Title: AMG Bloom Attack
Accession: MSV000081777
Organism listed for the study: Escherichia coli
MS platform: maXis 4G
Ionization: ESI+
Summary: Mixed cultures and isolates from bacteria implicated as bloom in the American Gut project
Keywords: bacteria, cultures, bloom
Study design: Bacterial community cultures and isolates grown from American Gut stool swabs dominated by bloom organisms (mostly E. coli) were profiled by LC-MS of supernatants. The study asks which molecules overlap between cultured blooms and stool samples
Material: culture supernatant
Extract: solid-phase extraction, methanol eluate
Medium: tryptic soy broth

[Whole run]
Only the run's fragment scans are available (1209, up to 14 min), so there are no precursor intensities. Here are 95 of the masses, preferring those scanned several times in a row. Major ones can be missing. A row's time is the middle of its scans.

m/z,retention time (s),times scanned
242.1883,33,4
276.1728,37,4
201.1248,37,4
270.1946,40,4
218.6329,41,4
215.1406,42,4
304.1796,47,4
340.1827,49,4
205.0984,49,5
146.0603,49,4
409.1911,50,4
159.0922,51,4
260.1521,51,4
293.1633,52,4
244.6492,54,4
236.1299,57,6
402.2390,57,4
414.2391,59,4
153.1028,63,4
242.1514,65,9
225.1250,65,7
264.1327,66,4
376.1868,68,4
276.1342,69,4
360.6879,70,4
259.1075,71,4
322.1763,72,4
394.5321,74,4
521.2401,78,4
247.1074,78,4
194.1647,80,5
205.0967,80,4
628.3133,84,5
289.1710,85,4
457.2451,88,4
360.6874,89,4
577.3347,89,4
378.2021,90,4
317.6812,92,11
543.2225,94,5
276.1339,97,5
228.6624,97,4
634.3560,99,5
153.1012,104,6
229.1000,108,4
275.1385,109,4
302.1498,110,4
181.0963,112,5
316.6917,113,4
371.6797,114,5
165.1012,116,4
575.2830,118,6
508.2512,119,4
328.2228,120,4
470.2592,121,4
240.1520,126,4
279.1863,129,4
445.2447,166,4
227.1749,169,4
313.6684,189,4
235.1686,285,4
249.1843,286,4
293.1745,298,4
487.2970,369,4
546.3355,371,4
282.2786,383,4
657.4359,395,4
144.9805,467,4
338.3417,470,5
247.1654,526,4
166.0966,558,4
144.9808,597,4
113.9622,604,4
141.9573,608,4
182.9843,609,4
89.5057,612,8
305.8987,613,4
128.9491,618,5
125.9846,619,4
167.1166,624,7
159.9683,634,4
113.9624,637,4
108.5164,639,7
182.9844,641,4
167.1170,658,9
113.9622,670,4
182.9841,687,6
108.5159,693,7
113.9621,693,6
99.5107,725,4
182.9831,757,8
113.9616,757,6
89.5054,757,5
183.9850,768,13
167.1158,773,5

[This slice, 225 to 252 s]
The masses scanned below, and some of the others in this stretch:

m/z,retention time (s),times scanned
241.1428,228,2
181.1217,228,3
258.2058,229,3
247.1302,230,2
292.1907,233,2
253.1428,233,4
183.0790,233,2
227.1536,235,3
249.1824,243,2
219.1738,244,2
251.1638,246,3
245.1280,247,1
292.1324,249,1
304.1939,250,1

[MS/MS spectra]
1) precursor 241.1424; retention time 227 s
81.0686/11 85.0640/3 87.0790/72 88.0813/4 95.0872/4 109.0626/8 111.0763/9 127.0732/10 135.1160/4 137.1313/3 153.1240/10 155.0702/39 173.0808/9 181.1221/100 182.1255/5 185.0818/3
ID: Best ion formula, uncertain: C13H21O4+. A better scan would help confirm this. (p = 0.73).
Peak assignments: 181.1221 C11H17O2+ loss of C2H4O2 | 173.0808 C8H13O4+ loss of C5H8 | 155.0702 C8H11O3+ loss of C5H10O | 127.0732 C7H11O2+ | 109.0626 C7H9O+ | 87.0790 C5H11O+ | 81.0686 C6H9+

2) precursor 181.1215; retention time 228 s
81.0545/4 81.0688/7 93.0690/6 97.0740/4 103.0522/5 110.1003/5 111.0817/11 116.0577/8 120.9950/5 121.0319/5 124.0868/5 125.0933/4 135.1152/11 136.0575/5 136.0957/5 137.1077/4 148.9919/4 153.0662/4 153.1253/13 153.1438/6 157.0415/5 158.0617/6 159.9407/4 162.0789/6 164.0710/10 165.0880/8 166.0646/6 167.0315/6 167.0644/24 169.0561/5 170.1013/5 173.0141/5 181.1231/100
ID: Ion formula C11H17O2+; adduct and structure open. A better scan would help confirm this.

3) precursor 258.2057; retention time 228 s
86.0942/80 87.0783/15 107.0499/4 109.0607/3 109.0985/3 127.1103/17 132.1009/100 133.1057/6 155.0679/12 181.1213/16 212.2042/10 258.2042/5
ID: Likely formula C14H27NO3 ([M+H]+, ion C14H28NO3+). (p = 0.89). Likely class: Carboxylic acids and derivatives. A better scan would help confirm this.
Peak assignments: 258.2042 C14H28NO3+ precursor | 181.1213 C11H17O2+ | 132.1009 C6H14NO2+ | 127.1103 C8H15O+

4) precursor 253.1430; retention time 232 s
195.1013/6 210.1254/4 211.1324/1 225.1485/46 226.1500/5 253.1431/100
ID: Likely formula C14H20O4 ([M+H]+, ion C14H21O4+). (p = 0.93).
Peak assignments: 253.1431 C14H21O4+ precursor | 225.1485 C13H21O3+ loss of CO | 195.1013 C11H15O3+ loss of C3H6O

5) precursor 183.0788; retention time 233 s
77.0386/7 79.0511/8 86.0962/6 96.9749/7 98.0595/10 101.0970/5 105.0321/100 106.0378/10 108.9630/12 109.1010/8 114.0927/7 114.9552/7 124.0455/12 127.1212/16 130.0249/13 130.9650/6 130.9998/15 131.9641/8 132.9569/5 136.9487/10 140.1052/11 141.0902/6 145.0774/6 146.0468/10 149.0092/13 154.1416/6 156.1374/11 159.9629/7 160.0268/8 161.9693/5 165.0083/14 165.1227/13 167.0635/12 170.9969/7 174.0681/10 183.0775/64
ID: Ion formula C13H11O+; adduct and structure open. A better scan would help confirm this.

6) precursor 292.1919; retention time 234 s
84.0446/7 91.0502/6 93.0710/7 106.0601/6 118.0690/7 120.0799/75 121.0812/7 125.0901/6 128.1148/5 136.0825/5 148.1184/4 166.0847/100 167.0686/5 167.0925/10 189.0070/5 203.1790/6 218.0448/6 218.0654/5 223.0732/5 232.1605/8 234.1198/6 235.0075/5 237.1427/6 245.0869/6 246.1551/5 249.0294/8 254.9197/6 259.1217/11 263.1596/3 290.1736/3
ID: Likely Phe-C8:0, CCCCCCCC(=O)NC(Cc1ccccc1)C(=O)O or a close isomer (C17H25NO3, [M+H]+). (p = 0.75). Likely class: Carboxylic acids and derivatives.
Peak assignments: 203.1790 C15H23+ loss of C2H3NO3 | 167.0686 C9H11O3+ | 166.0847 C9H12NO2+ | 120.0799 C8H10N+ | 93.0710 C7H9+ | 84.0446 C4H6NO+
Structure candidates for C17H25NO3 [M+H]+, most likely first: 0.43 Phe-C8:0, CCCCCCCC(=O)NC(Cc1ccccc1)C(=O)O | 0.57 other

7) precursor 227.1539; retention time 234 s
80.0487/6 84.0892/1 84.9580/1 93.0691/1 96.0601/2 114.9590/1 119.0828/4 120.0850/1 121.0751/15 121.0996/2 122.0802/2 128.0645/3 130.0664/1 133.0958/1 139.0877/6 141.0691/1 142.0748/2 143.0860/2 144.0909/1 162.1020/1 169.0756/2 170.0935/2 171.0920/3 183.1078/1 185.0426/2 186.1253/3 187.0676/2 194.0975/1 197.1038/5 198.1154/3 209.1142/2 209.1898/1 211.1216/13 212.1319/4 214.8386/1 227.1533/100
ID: Likely formula C15H18N2 ([M+H]+, ion C15H19N2+). (p = 0.79).
Peak assignments: 227.1533 C15H19N2+ precursor | 211.1216 C14H15N2+ loss of CH4 | 186.1253 C13H16N+ loss of C2H3N | 171.0920 C11H11N2+ loss of C4H8 | 169.0756 C11H9N2+ loss of C4H10 | 143.0860 C11H11+ loss of C4H8N2 | 141.0691 C11H9+ loss of C4H10N2 | 121.0996 C9H13+ | 121.0751 C7H9N2+ | 93.0691 C7H9+ | 80.0487 C5H6N+

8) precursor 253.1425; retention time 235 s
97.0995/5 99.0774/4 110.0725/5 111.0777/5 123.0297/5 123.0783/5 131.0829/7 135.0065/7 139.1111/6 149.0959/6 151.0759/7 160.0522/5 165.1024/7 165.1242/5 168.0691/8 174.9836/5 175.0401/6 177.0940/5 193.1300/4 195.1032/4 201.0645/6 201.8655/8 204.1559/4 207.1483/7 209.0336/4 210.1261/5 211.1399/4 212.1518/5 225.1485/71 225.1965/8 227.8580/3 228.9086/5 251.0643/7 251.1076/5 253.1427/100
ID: Likely formula C14H20O4 ([M+H]+, ion C14H21O4+). A better scan would help confirm this. (p = 0.88).
Peak assignments: 253.1427 C14H21O4+ precursor | 225.1485 C13H21O3+ loss of CO | 151.0759 C9H11O2+ | 149.0959 C10H13O+ | 139.1111 C9H15O+ | 123.0783 C8H11O+ | 97.0995 C7H13+

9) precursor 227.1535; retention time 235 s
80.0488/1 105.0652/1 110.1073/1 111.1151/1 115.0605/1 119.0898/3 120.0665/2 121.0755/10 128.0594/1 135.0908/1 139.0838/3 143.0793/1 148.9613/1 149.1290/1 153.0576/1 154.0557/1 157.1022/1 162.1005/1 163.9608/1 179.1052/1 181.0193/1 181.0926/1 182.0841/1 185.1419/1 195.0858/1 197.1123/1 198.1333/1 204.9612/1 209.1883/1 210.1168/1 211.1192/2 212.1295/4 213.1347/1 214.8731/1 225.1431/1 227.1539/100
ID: Best ion formula, uncertain: C15H19N2+.

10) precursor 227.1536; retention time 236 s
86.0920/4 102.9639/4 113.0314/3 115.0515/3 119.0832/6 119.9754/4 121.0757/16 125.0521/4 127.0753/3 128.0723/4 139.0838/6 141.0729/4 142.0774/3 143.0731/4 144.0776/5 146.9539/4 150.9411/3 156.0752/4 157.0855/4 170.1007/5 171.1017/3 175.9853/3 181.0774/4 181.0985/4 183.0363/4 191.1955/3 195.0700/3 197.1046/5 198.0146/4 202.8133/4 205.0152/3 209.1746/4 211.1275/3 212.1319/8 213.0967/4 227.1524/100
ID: Best ion formula, uncertain: C15H19N2+.

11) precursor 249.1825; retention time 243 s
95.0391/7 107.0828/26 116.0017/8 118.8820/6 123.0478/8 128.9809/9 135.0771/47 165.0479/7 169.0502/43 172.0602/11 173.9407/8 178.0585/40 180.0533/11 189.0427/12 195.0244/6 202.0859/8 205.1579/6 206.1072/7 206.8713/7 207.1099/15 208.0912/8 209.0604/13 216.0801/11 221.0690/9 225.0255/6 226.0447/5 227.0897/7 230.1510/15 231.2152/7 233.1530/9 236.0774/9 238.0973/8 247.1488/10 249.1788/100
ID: Ion formula C14H26NaO2+; adduct and structure open. Another ion of the same compound would help confirm this. Some main peaks are unassigned, so the spectrum may be mixed.

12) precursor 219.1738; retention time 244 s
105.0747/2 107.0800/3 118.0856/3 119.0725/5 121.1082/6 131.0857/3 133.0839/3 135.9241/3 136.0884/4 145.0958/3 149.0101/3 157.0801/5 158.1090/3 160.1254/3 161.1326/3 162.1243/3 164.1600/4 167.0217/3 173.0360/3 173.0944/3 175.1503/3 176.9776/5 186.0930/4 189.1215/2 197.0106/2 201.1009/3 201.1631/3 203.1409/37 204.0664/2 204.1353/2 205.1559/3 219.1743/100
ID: Best ion formula, uncertain: C15H23O+. (p = 0.82).
Peak assignments: 219.1743 C15H23O+ precursor | 205.1559 C14H21O+ loss of CH2 | 203.1409 C14H19O+ loss of CH4 | 201.1631 C15H21+ loss of H2O | 161.1326 C12H17+ loss of C3H6O | 131.0857 C10H11+ loss of C5H12O

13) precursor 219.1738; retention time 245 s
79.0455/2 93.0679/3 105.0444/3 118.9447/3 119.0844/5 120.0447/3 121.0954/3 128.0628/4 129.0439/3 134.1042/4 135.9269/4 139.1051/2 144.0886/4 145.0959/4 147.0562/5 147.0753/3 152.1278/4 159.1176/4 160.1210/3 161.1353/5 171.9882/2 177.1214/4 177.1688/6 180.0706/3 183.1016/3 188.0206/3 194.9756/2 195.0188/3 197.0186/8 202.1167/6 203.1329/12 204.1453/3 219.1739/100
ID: Best ion formula, uncertain: C15H23O+. A better scan would help confirm this.

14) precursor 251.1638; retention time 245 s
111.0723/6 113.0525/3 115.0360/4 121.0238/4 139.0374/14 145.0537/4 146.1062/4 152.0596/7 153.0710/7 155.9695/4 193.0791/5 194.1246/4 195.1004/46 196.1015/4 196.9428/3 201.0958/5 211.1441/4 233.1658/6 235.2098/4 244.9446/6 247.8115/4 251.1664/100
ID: Precursor loses C4H8 to 195.1004. Ranked ion formulas (unconfirmed): C15H23O3+ 0.12. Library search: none.

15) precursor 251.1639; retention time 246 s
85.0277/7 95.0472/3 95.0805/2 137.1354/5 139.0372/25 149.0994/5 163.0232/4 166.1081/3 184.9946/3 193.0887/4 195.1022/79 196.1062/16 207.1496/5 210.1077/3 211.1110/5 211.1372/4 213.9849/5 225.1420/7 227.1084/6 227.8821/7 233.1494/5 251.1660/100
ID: Ranked ion formulas (unconfirmed): C15H23O3+ 0.68. Top candidate: [M+H]+ of C15H22O3. If C15H23O3+: assigned product ions: 195.1022 C11H15O3+, 139.0372 C7H7O3+, 85.0277 C4H5O2+. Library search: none.

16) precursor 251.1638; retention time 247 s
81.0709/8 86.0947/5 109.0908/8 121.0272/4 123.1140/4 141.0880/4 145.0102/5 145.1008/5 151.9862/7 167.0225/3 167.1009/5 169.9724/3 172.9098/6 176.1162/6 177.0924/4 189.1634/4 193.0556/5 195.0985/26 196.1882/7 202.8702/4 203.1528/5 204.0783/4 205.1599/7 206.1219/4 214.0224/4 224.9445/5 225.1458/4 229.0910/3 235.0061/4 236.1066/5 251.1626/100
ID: Precursor loses C4H8 to 195.0985. Fragments with one fitting formula: 145.1008 C11H13+, 86.0947 C5H12N+, 81.0709 C6H9+. Possible markers: 86.0947 (leucine or isoleucine immonium). No confident formula. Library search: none.

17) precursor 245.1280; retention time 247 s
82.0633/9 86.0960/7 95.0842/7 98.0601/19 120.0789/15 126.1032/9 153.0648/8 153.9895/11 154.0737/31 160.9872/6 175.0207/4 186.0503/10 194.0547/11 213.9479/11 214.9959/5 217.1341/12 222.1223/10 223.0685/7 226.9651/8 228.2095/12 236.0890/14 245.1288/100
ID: Best ion formula, uncertain: C14H17N2O2+. (p = 0.76).
Peak assignments: 245.1288 C14H17N2O2+ precursor | 217.1341 C13H17N2O+ loss of CO | 153.0648 C7H9N2O2+ loss of C7H8 | 120.0789 C8H10N+ | 98.0601 C5H8NO+ | 95.0842 C7H11+ | 86.0960 C5H12N+ | 82.0633 C5H8N+
Structure candidates for C14H16N2O2 [M+H]+, most likely first: 0.39 cyclo(L-Phe-D-Pro), O=C1NC(Cc2ccccc2)C(=O)N2CCCC12 | 0.61 other

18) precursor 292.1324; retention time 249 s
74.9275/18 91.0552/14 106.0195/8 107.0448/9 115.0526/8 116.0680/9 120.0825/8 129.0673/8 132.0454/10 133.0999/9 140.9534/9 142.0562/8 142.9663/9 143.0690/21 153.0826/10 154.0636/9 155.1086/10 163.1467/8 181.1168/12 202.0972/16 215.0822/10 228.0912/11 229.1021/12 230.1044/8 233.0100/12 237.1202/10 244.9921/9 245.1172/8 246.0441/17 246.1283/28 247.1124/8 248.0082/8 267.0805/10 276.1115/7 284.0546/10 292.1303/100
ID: Best ion formula, uncertain: C19H18NO2+. A better scan would help confirm this.

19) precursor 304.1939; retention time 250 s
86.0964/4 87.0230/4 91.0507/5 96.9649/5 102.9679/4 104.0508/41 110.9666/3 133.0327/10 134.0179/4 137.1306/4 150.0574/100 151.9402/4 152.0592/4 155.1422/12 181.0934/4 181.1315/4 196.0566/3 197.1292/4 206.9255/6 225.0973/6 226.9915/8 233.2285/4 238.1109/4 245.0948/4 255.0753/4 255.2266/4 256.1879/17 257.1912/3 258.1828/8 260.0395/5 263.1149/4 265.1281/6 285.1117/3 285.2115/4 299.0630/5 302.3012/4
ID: Likely 2-(decanoylamino)-4-methylsulfanylbutanoic acid, CCCCCCCCCC(=O)NC(CCSC)C(=O)O or a close isomer (C15H29NO3S, [M+H]+). (p = 0.75). Likely class: Carboxylic acids and derivatives.
Peak assignments: 256.1879 C14H26NO3+ loss of CH4S | 155.1422 C10H19O+ | 150.0574 C5H12NO2S+ | 137.1306 C10H17+ | 133.0327 C5H9O2S+ | 104.0508 C4H10NS+ | 86.0964 C5H12N+
Structure candidates for C15H29NO3S [M+H]+, most likely first: 0.43 2-(decanoylamino)-4-methylsulfanylbutanoic acid, CCCCCCCCCC(=O)NC(CCSC)C(=O)O | 0.57 other

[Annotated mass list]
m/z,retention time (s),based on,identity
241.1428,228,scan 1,tentatively C13H21O4+
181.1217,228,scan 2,probably C11H17O2+
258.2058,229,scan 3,probably C14H27NO3 [M+H]+
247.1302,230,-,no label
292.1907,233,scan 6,"likely Phe-C8:0 or an isomer, C17H25NO3 [M+H]+"
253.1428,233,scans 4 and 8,probably C14H20O4 [M+H]+
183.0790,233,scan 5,probably C13H11O+
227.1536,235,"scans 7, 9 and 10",probably C15H18N2 [M+H]+
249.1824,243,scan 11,probably C14H26NaO2+ (the spectrum may be mixed)
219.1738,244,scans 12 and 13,tentatively C15H23O+
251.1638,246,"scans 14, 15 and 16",no label
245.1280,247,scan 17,tentatively C14H17N2O2+
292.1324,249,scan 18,tentatively C19H18NO2+
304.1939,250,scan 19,"likely 2-(decanoylamino)-4-methylsulfanylbutanoic acid or an isomer, C15H29NO3S [M+H]+"